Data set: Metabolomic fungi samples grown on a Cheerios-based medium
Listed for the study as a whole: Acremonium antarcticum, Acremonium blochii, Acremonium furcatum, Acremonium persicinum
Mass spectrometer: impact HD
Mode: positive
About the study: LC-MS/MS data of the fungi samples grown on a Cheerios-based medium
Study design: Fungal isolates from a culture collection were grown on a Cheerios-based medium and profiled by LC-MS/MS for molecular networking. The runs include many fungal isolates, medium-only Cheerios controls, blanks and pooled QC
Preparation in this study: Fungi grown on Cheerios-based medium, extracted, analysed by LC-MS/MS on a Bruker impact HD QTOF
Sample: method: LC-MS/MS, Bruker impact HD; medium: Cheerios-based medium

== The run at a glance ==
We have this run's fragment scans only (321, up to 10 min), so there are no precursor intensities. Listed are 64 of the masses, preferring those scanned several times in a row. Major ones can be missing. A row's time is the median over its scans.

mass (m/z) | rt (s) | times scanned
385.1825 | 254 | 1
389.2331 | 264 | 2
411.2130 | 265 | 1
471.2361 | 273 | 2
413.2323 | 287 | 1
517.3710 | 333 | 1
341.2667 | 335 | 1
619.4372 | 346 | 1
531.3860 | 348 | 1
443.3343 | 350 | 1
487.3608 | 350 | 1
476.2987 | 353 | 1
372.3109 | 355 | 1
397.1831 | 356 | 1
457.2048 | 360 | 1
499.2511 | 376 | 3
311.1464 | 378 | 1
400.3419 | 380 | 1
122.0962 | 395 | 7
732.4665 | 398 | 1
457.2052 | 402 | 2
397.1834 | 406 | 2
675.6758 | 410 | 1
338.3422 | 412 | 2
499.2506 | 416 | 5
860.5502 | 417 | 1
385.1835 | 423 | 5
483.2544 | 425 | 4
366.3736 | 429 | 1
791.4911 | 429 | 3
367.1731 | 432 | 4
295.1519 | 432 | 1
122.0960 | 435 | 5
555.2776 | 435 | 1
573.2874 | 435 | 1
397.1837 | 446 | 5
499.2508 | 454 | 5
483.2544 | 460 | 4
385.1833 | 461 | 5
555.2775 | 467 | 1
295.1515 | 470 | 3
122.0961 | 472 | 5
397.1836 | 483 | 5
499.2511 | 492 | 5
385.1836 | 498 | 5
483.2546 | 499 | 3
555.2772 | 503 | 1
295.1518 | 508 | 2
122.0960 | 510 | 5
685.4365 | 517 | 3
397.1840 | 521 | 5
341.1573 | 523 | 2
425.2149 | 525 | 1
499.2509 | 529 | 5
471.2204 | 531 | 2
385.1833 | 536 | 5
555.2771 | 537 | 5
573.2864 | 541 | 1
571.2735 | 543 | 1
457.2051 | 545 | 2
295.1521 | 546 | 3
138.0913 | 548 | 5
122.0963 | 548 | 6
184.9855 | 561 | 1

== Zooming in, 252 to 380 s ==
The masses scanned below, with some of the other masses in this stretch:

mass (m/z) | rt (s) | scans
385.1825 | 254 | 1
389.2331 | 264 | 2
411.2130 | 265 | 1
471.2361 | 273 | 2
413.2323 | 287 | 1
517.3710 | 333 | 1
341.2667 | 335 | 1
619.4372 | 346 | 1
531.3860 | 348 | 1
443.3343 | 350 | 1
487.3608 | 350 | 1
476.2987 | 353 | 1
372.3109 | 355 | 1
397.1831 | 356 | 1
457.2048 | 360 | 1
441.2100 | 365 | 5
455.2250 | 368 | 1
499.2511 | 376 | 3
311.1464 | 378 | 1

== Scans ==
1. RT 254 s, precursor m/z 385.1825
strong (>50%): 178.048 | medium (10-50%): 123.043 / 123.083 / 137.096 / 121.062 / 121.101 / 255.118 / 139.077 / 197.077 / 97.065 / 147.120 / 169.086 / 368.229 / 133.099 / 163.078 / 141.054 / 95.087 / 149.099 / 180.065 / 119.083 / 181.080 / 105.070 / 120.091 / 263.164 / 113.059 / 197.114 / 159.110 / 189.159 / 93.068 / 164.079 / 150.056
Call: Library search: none. No confident formula. Low-mass fragments fit 121.101 C9H13+, 105.070 C8H9+.

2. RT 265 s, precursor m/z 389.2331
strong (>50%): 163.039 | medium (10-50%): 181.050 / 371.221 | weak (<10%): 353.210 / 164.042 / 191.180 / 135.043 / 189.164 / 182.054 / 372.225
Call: Tentatively Mer-NF5003E, CC1CCC2C(C)(C)C(O)CCC2(C)C12Cc1c(O)cc(CO)c(C=O)c1O2 or a related isomer (C23H32O5, [M+H]+). Confidence 0.62.
Possible structures for C23H32O5 [M+H]+ (probability):
  Mer-NF5003E, CC1CCC2C(C)(C)C(O)CCC2(C)C12Cc1c(O)cc(CO)c(C=O)c1O2 0.36
  Myrothecisin D, CC1CCC2C(=CCC(O)C2(C)C)C1(C)Cc1c(O)cc(CO)c(C=O)c1O 0.19
  CC1CCC2C(C)(C)C(O)CCC2(C)C12Cc1c(cc(CO)c(C=O)c1O)O2 0.13
  other 0.32
Annotated peaks:
  135.043 C8H7O2+
  163.039 C9H7O3+
  181.050 C9H9O4+
  189.164 C14H21+
  191.180 C14H23+
  353.210 C23H29O3+ (2 H2O lost)
  371.221 C23H31O4+ (H2O lost)

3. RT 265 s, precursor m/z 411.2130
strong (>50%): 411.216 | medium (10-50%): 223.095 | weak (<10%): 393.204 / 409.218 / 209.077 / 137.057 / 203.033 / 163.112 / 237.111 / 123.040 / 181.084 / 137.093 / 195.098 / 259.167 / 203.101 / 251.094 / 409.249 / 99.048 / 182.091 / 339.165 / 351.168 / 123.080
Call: Elutes with scan 2, and together they fit one molecule, C23H32O5, as [M+H]+ there and [M+Na]+ here. That would make the ion C23H32NaO5+.
Annotated peaks:
  123.080 C8H11O+
  137.093 C7H14NaO+
  163.112 C11H15O+
  203.033 C11H7O4+
  393.204 C23H30NaO4+ (H2O lost)
  411.216 precursor

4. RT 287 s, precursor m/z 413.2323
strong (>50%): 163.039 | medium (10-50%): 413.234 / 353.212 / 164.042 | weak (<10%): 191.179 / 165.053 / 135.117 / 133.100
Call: Tentatively Stachybotrysin B, CC(=O)OC1CCC2(C)C(CCC(C)C23Cc2c(O)cc(CO)c(C=O)c2O3)C1(C)C or a related isomer (C25H34O6, [M+H-H2O]+). Confidence 0.61.
Possible structures for C25H34O6 [M+H-H2O]+ (probability):
  Stachybotrysin B, CC(=O)OC1CCC2(C)C(CCC(C)C23Cc2c(O)cc(CO)c(C=O)c2O3)C1(C)C 0.06
  Myrothecisin C, CC(=O)OC1CC=C2C(CCC(C)C2(C)Cc2c(O)cc(CO)c(C=O)c2O)C1(C)C 0.05
  other 0.89
Annotated peaks:
  163.039 C9H7O3+
  191.179 C14H23+
  353.212 C23H29O3+ (C2H4O2 lost)
  413.234 precursor

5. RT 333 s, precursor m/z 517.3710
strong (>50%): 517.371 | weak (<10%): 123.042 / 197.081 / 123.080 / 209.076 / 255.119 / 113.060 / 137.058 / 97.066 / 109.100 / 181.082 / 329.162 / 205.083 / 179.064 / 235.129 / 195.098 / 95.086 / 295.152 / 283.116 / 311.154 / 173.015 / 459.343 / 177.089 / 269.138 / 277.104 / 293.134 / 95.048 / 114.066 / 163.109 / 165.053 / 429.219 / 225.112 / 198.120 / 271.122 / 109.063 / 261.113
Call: C26H54NaO8+; most likely C26H54O8 as [M+Na]+. No structure assigned. This ion alone may not settle the call. Confidence 0.76.
Annotated peaks:
  95.048 C4H8NaO+
  95.086 C7H11+
  109.063 C5H10NaO+
  109.100 C8H13+
  113.060 C6H9O2+
  123.080 C8H11O+
  225.112 C12H17O4+
  517.371 precursor

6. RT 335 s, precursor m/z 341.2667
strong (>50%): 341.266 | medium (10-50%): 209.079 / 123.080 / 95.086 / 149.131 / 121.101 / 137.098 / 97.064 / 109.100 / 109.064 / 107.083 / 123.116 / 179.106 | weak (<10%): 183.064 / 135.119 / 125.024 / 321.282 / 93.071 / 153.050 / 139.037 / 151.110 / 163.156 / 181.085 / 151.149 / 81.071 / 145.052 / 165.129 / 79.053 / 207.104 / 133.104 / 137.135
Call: Best ion formula, uncertain: C20H37O4+. A better scan would help confirm this. Confidence 0.87.
Annotated peaks:
  79.053 C6H7+
  81.071 C6H9+
  93.071 C7H9+
  95.086 C7H11+
  97.064 C6H9O+
  109.064 C7H9O+
  109.100 C8H13+
  121.101 C9H13+
  123.080 C8H11O+
  123.116 C9H15+
  125.024 C6H5O3+
  149.131 C11H17+
  151.110 C10H15O+
  179.106 C11H15O2+
  341.266 precursor

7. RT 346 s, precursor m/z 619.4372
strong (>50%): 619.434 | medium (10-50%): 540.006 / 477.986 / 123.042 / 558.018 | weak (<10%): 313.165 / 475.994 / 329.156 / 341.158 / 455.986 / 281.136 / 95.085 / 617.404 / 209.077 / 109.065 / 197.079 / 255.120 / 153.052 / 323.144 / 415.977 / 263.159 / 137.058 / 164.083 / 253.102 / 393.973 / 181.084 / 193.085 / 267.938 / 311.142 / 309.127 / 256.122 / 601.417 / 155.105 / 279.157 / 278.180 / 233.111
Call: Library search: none. No confident formula. Low-mass fragments fit 109.065 C7H9O+, 95.085 C7H11+.

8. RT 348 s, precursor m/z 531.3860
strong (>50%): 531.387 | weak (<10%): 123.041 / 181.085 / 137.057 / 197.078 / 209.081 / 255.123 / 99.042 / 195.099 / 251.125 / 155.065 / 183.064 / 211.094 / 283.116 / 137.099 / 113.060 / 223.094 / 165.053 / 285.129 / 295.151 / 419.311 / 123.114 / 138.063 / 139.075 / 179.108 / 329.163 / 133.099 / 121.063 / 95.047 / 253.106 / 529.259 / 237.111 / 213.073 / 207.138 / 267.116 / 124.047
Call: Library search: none. No confident formula. Low-mass fragments fit 113.060 C6H9O2+.

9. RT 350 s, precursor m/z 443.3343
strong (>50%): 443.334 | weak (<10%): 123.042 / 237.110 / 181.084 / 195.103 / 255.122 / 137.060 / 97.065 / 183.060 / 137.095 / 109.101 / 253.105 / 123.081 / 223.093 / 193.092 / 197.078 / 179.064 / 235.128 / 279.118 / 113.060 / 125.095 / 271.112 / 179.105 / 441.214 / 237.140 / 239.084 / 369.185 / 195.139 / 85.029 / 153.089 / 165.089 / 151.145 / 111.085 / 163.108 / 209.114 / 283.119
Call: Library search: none. No confident formula. Low-mass fragments fit 109.101 C8H13+, 85.029 C4H5O2+.

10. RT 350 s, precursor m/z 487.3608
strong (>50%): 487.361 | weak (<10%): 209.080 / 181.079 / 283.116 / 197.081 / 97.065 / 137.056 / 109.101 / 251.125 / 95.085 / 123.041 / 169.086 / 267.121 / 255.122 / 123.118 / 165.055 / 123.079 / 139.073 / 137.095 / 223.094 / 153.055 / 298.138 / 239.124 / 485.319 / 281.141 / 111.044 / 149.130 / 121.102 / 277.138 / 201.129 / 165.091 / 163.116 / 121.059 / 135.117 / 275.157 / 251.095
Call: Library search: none. No confident formula. Low-mass fragments fit 135.117 C10H15+, 121.102 C9H13+, 109.101 C8H13+, 95.085 C7H11+.

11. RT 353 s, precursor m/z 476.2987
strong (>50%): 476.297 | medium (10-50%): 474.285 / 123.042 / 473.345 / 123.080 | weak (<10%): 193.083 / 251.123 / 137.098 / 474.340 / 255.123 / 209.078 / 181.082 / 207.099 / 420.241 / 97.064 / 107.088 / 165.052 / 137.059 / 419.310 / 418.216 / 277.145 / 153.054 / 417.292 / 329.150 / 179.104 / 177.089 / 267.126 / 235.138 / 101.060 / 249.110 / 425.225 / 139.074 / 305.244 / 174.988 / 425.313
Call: Best ion formula, uncertain: C25H43NNaO6+. A better scan would help confirm this. Confidence 0.78.
Annotated peaks:
  97.064 C6H9O+
  101.060 C5H9O2+
  123.080 C8H11O+
  139.074 C8H11O2+
  153.054 C8H9O3+
  179.104 C9H16NaO2+
  251.123 C12H20NaO4+
  277.145 C16H21O4+
  418.216 C21H33NNaO6+ (C4H10 lost)
  476.297 precursor

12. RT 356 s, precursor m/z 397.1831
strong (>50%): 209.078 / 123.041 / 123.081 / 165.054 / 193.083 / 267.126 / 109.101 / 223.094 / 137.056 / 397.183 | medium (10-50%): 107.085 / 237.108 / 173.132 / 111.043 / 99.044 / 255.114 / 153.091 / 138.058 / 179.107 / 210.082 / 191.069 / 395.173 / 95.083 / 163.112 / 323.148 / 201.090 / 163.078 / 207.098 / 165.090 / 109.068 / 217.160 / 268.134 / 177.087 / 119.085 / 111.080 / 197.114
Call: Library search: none. Tentative formulas, best first: C16H33N2O5S2+, score 0.14. Low-mass fragments fit 163.112 C11H15O+, 123.081 C8H11O+, 119.085 C9H11+, 109.101 C8H13+.

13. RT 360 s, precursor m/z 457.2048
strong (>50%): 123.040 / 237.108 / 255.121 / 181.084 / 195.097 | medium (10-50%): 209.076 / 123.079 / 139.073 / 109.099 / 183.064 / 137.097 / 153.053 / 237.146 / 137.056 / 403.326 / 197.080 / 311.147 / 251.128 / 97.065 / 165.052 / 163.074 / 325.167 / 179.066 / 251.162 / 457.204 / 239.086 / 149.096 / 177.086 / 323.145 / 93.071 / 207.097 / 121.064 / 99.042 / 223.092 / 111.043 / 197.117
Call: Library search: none. Tentative formulas, best first: C20H34NaO10+, score 0.11. Mass differences fit C6H10O4 to 311.147. Low-mass fragments fit 149.096 C10H13O+, 137.097 C9H13O+, 93.071 C7H9+.

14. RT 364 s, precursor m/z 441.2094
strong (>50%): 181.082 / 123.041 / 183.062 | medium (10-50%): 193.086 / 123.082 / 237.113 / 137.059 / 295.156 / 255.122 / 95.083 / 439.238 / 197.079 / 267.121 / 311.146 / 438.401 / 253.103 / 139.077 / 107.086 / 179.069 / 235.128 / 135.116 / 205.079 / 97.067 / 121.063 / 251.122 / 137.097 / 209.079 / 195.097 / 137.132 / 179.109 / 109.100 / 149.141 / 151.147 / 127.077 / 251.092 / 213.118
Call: C20H34NaO9+; most likely C20H34O9 as [M+Na]+. No structure assigned. A better scan would help confirm this. Confidence 0.81.
Annotated peaks:
  107.086 C8H11+
  135.116 C10H15+
  137.097 C9H13O+
  137.132 C10H17+
  151.147 C11H19+
  235.128 C12H20NaO3+
  253.103 C11H18NaO5+

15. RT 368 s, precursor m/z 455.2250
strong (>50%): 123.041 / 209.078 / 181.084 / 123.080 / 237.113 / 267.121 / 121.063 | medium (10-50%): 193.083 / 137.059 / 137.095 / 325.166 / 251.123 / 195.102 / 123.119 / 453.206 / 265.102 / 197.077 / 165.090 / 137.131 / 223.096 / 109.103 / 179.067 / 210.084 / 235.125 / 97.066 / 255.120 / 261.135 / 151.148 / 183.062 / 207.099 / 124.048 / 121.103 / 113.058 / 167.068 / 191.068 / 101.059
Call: Best ion formula, uncertain: C21H36NaO9+. This spectrum alone may not be enough to confirm it. Confidence 0.60.
Annotated peaks:
  97.066 C6H9O+
  101.059 C5H9O2+
  113.058 C4H10NaO2+
  123.080 C8H11O+
  137.095 C9H13O+
  137.131 C10H17+
  151.148 C11H19+
  165.090 C10H13O2+
  167.068 C7H12NaO3+
  191.068 C9H12NaO3+
  207.099 C10H16NaO3+
  251.123 C12H20NaO4+
  261.135 C12H21O6+
  265.102 C12H18NaO5+
  325.166 C17H25O6+

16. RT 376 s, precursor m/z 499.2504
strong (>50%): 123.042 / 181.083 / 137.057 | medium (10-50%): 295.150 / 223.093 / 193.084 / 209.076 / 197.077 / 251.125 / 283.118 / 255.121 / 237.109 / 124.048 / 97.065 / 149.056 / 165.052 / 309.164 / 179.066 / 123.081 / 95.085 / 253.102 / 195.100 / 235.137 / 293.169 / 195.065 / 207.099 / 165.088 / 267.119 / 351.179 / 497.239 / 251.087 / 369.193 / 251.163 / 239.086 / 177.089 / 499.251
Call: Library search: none. No confident formula. Low-mass fragments fit 123.081 C8H11O+, 97.065 C6H9O+, 95.085 C7H11+.

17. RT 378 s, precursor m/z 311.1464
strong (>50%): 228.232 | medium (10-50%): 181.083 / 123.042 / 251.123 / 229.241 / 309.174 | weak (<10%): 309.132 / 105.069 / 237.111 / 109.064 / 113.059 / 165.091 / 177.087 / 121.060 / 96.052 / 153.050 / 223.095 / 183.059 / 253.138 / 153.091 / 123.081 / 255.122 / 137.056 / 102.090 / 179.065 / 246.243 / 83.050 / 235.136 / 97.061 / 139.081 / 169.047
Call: Best ion formula, uncertain: C14H24NaO6+. A better scan would help confirm this. Much of the strong signal is not assigned to this ion.

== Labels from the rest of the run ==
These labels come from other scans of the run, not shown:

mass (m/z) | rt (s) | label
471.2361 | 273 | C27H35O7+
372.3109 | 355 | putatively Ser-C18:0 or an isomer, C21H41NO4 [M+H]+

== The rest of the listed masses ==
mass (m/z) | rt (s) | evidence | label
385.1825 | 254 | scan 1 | not assigned
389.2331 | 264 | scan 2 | tentatively Mer-NF5003E or an isomer, C23H32O5 [M+H]+
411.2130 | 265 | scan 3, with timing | probably [M+Na]+ of the molecule that gives 389.2331 (tentatively Mer-NF5003E or an isomer)
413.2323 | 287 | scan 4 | tentatively Stachybotrysin B or an isomer, C25H34O6 [M+H-H2O]+
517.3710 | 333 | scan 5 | probably C26H54O8 [M+Na]+
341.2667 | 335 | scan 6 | tentatively C20H37O4+
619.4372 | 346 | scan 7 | not assigned
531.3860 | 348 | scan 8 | not assigned
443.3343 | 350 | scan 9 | not assigned
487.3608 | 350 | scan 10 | not assigned
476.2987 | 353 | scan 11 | tentatively C25H43NNaO6+
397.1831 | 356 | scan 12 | not assigned
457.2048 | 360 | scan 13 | not assigned
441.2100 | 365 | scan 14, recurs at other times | probably C20H34O9 [M+Na]+ (perhaps background, or a peak's tail)
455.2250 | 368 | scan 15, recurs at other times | tentatively C21H36NaO9+ (perhaps background, or a peak's tail)
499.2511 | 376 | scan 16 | not assigned
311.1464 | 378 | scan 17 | tentatively C14H24NaO6+ (the spectrum may be mixed)

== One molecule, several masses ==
- At 264 s, 2 masses probably come from one molecule, tentatively Mer-NF5003E or an isomer (C23H32O5): 389.2331 [M+H]+ and 411.2130 [M+Na]+.